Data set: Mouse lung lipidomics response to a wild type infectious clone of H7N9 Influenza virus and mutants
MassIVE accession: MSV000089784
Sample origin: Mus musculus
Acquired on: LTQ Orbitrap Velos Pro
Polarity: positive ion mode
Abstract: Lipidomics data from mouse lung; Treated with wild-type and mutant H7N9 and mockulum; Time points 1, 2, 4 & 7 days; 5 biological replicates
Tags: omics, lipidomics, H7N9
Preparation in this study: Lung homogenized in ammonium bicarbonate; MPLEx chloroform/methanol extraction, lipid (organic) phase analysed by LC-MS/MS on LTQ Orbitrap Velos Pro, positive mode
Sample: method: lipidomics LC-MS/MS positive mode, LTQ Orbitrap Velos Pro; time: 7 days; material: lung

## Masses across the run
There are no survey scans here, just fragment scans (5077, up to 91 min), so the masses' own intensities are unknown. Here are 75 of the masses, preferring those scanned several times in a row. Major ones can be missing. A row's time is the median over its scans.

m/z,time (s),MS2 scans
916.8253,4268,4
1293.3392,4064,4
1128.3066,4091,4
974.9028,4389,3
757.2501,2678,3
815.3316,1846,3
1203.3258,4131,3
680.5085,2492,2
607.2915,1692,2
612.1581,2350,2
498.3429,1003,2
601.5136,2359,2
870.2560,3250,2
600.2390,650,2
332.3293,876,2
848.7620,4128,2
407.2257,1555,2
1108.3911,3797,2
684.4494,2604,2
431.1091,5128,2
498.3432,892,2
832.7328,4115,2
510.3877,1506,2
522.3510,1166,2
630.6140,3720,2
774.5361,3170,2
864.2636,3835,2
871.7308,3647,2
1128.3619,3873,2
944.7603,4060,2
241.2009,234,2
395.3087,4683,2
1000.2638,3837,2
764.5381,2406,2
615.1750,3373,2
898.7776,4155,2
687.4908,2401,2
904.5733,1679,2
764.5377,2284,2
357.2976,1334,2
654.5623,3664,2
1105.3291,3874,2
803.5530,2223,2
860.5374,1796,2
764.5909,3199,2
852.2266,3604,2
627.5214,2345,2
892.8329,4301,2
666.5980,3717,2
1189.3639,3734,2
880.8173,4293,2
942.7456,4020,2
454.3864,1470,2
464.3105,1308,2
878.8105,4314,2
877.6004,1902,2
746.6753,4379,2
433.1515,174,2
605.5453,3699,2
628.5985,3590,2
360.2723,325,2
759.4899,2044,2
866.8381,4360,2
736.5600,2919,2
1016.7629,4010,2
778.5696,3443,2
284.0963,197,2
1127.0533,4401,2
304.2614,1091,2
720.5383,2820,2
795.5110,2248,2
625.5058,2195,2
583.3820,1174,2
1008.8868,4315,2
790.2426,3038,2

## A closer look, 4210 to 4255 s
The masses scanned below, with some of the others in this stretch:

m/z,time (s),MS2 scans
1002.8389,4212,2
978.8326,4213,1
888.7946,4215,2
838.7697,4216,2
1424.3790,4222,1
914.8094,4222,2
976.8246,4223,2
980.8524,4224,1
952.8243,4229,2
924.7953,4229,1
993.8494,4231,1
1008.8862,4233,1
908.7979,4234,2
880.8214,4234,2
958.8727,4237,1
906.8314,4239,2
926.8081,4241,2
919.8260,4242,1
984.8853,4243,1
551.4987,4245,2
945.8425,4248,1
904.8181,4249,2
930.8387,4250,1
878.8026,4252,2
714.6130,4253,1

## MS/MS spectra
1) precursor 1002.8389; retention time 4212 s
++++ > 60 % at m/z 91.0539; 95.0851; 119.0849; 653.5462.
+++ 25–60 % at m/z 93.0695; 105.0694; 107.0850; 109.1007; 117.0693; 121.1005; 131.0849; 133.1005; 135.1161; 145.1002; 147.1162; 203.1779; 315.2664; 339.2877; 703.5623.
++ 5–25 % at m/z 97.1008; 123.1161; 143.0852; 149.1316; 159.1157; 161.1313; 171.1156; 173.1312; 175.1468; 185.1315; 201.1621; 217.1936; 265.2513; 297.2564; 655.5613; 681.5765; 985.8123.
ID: [M+NH4]+ of TG 62:9, C65H108O6 (rule-based lipid annotation). Sum composition; the individual chains are not resolved.
Peak formulas, by exact mass:
  985.8123 C65H109O6+
  703.5623 C47H75O4+
  681.5765 C45H77O4+
  655.5613 C43H75O4+
  653.5462 C43H73O4+
  339.2877 C21H39O3+
  315.2664 C22H35O+
  297.2564 C22H33+
  265.2513 C18H33O+
  217.1936 C16H25+
  203.1779 C15H23+
  201.1621 C15H21+
  185.1315 C14H17+
  175.1468 C13H19+
  173.1312 C13H17+
  171.1156 C13H15+
  161.1313 C12H17+
  159.1157 C12H15+
  149.1316 C11H17+
  147.1162 C11H15+
  145.1002 C11H13+
  143.0852 C11H11+
  135.1161 C10H15+
  133.1005 C10H13+
  131.0849 C10H11+
  123.1161 C9H15+
  121.1005 C9H13+
  119.0849 C9H11+
  117.0693 C9H9+
  109.1007 C8H13+
  107.0850 C8H11+
  105.0694 C8H9+
  97.1008 C7H13+
  95.0851 C7H11+
  93.0695 C7H9+
  91.0539 C7H7+

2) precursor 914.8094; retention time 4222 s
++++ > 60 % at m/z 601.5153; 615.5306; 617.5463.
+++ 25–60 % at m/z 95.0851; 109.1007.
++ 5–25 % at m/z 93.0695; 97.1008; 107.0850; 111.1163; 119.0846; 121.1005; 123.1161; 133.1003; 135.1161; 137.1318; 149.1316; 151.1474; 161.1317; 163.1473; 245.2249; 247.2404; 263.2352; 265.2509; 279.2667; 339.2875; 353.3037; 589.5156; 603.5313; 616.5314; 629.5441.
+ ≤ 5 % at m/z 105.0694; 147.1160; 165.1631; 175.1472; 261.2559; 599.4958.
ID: [M+NH4]+ of TG 55:4, C58H104O6 (rule-based lipid annotation).
Peak formulas, by exact mass:
  617.5463 C40H73O4+
  615.5306 C40H71O4+
  603.5313 C39H71O4+
  601.5153 C39H69O4+
  589.5156 C38H69O4+
  353.3037 C22H41O3+
  339.2875 C21H39O3+
  279.2667 C19H35O+
  265.2509 C18H33O+
  263.2352 C18H31O+
  261.2559 C19H33+
  247.2404 C18H31+
  245.2249 C18H29+
  165.1631 C12H21+
  163.1473 C12H19+
  161.1317 C12H17+
  151.1474 C11H19+
  149.1316 C11H17+
  147.1160 C11H15+
  137.1318 C10H17+
  135.1161 C10H15+
  133.1003 C10H13+
  123.1161 C9H15+
  121.1005 C9H13+
  119.0846 C9H11+
  111.1163 C8H15+
  109.1007 C8H13+
  107.0850 C8H11+
  97.1008 C7H13+
  95.0851 C7H11+
  93.0695 C7H9+

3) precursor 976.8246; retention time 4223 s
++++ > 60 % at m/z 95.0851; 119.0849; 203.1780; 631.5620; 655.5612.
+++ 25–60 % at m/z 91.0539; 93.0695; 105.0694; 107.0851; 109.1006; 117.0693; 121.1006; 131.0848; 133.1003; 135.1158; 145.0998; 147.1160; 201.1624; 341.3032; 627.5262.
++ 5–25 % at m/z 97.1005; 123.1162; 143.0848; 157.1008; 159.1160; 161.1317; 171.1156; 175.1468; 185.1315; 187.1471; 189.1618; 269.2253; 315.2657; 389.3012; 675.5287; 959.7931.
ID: Ion formula probably C63H110NO6+.
Peak formulas, by exact mass:
  675.5287 C45H71O4+
  655.5612 C43H75O4+
  631.5620 C41H75O4+
  341.3032 C21H41O3+
  315.2657 C22H35O+
  269.2253 C20H29+
  203.1780 C15H23+
  201.1624 C15H21+
  189.1618 C14H21+
  187.1471 C14H19+
  185.1315 C14H17+
  175.1468 C13H19+
  171.1156 C13H15+
  161.1317 C12H17+
  159.1160 C12H15+
  157.1008 C12H13+
  147.1160 C11H15+
  145.0998 C11H13+
  143.0848 C11H11+
  135.1158 C10H15+
  133.1003 C10H13+
  131.0848 C10H11+
  123.1162 C9H15+
  121.1006 C9H13+
  119.0849 C9H11+
  117.0693 C9H9+
  109.1006 C8H13+
  107.0851 C8H11+
  105.0694 C8H9+
  97.1005 C7H13+
  95.0851 C7H11+
  93.0695 C7H9+
  91.0539 C7H7+

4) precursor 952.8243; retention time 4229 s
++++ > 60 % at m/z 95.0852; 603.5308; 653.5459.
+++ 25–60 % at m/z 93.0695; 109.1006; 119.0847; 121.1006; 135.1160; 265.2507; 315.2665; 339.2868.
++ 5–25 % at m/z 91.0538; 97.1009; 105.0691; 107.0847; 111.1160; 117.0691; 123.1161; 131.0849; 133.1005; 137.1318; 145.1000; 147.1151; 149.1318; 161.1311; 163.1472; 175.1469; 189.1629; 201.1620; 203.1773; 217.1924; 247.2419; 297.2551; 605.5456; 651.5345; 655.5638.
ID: Lipid: TG 58:6 (C61H106O6, [M+NH4]+). Sum composition; the individual chains are not resolved.
Peak formulas, by exact mass:
  655.5638 C43H75O4+
  653.5459 C43H73O4+
  605.5456 C39H73O4+
  603.5308 C39H71O4+
  339.2868 C21H39O3+
  315.2665 C22H35O+
  297.2551 C22H33+
  265.2507 C18H33O+
  201.1620 C15H21+
  189.1629 C14H21+
  175.1469 C13H19+
  163.1472 C12H19+
  161.1311 C12H17+
  149.1318 C11H17+
  147.1151 C11H15+
  145.1000 C11H13+
  137.1318 C10H17+
  135.1160 C10H15+
  133.1005 C10H13+
  131.0849 C10H11+
  123.1161 C9H15+
  121.1006 C9H13+
  119.0847 C9H11+
  117.0691 C9H9+
  111.1160 C8H15+
  109.1006 C8H13+
  107.0847 C8H11+
  105.0691 C8H9+
  97.1009 C7H13+
  95.0852 C7H11+
  93.0695 C7H9+
  91.0538 C7H7+

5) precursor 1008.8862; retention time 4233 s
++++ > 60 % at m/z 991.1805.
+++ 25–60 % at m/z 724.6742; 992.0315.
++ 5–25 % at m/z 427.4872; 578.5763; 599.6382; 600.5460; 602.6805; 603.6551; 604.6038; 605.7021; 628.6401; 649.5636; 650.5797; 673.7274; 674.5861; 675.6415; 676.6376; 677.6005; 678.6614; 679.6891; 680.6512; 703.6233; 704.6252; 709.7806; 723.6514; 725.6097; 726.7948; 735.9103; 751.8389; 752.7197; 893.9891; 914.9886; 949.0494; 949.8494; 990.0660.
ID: Ion formula probably C65H118NO6+.

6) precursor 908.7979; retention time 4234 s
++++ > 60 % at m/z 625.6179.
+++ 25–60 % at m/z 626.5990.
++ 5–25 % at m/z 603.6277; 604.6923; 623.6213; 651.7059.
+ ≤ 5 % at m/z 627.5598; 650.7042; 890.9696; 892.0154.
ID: Ion formula probably C59H106NO5+. Another ion of the same compound would help confirm this.

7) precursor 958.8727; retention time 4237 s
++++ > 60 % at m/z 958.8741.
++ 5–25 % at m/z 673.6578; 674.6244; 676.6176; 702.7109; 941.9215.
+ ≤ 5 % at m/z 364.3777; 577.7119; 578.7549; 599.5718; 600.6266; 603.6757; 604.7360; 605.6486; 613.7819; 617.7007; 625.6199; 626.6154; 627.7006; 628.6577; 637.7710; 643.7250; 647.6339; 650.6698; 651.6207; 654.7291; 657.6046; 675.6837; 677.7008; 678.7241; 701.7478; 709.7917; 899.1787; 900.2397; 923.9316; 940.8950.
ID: Ion formula C61H116NO6+; adduct and structure open. Confidence 0.94.
Peak formulas, by exact mass:
  958.8741 C61H116NO6+ precursor
  702.7109 C47H92NO2+
  701.7478 C49H97O+
  676.6176 C43H82NO4+
  674.6244 C40H84NO6+
  603.6757 C43H87+
  599.5718 C41H75O2+

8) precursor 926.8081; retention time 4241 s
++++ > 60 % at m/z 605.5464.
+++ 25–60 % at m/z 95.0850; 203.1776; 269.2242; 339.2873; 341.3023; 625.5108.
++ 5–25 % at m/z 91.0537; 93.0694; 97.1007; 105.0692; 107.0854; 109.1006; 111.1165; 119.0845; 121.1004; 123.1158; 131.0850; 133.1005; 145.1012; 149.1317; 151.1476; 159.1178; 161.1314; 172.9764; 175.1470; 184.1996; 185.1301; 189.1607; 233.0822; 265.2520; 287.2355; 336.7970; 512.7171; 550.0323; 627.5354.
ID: Ion C59H108NO6+, likely [M+NH4]+ of C59H104O6; structure open. Confidence 0.97. Class: Glycerolipids.
Peak formulas, by exact mass:
  605.5464 C39H73O4+
  341.3023 C21H41O3+
  339.2873 C21H39O3+
  287.2355 C20H31O+
  269.2242 C20H29+
  265.2520 C18H33O+
  203.1776 C15H23+
  175.1470 C13H19+
  161.1314 C12H17+
  151.1476 C11H19+
  149.1317 C11H17+
  145.1012 C11H13+
  133.1005 C10H13+
  131.0850 C10H11+
  123.1158 C9H15+
  121.1004 C9H13+
  119.0845 C9H11+
  111.1165 C8H15+
  109.1006 C8H13+
  107.0854 C8H11+
  105.0692 C8H9+
  97.1007 C7H13+
  95.0850 C7H11+
  93.0694 C7H9+
  91.0537 C7H7+

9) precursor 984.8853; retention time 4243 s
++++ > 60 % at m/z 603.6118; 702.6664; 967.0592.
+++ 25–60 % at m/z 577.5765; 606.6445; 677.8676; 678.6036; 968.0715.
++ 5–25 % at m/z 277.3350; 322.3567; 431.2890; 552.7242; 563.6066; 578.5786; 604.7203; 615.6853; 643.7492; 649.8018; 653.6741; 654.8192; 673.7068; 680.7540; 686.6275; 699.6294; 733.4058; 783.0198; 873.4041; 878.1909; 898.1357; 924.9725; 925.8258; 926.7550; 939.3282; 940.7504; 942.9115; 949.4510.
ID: Ion formula probably C63H118NO6+. A better scan would help confirm this.

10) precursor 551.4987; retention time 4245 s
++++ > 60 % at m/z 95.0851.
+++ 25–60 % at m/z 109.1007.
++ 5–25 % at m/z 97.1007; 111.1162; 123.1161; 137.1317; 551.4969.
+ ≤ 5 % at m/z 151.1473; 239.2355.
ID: Ion formula C35H67O4+; adduct and structure open. Confidence 1.00.
Peak formulas, by exact mass:
  551.4969 C35H67O4+ precursor
  239.2355 C16H31O+
  137.1317 C10H17+
  123.1161 C9H15+
  111.1162 C8H15+
  109.1007 C8H13+
  97.1007 C7H13+
  95.0851 C7H11+

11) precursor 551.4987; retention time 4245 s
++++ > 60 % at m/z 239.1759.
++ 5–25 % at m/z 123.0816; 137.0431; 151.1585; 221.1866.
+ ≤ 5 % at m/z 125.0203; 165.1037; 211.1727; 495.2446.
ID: Ion formula C35H67O4+; adduct and structure open. A better scan would help confirm this.

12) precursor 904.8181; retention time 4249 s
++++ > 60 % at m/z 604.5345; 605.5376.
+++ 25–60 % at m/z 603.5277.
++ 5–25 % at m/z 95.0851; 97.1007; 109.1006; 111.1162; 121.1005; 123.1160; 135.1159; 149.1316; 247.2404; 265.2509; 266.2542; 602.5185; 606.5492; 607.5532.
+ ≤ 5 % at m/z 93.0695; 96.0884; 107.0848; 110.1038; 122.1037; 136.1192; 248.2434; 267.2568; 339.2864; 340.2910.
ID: Ion formula C57H108NO6+; adduct and structure open. The selected precursor is its M+2 isotope peak.

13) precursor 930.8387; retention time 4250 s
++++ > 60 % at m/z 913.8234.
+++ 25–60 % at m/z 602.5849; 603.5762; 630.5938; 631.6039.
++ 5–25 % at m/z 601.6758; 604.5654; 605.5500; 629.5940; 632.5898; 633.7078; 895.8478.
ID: Ion formula probably C59H112NO6+. A better scan would help confirm this.

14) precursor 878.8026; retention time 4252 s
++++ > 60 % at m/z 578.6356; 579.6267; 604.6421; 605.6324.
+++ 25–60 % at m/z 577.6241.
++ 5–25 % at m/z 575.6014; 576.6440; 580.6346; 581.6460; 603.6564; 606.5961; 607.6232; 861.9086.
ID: Ion formula probably C55H106NO6+. The selected precursor is its M+2 isotope peak. Confidence 0.81.

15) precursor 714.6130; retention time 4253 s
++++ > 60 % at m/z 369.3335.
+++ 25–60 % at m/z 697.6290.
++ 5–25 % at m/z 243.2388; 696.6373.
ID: Ion formula probably C49H80NO2+. A better scan would help confirm this. Much of the strong signal is not assigned to this ion.

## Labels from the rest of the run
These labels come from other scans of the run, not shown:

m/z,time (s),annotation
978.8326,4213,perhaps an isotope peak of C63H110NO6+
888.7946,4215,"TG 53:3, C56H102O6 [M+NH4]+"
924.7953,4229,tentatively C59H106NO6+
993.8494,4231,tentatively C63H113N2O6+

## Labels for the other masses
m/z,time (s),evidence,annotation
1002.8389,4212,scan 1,"TG 62:9, C65H108O6 [M+NH4]+"
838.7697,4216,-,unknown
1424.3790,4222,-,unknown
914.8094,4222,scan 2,"TG 55:4, C58H104O6 [M+NH4]+"
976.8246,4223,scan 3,tentatively C63H110NO6+
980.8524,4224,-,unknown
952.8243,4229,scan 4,"TG 58:6, C61H106O6 [M+NH4]+"
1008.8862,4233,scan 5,tentatively C65H118NO6+
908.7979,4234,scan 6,tentatively C59H106NO5+
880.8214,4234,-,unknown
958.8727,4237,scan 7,C61H116NO6+
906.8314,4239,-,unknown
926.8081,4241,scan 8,probably C59H104O6 [M+NH4]+
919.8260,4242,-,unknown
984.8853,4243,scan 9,tentatively C63H118NO6+
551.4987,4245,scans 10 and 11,C35H67O4+
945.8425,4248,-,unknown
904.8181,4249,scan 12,perhaps an isotope peak of C57H108NO6+
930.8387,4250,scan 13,tentatively C59H112NO6+
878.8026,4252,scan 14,perhaps an isotope peak of C55H106NO6+
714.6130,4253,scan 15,tentatively C49H80NO2+ (the spectrum may be mixed)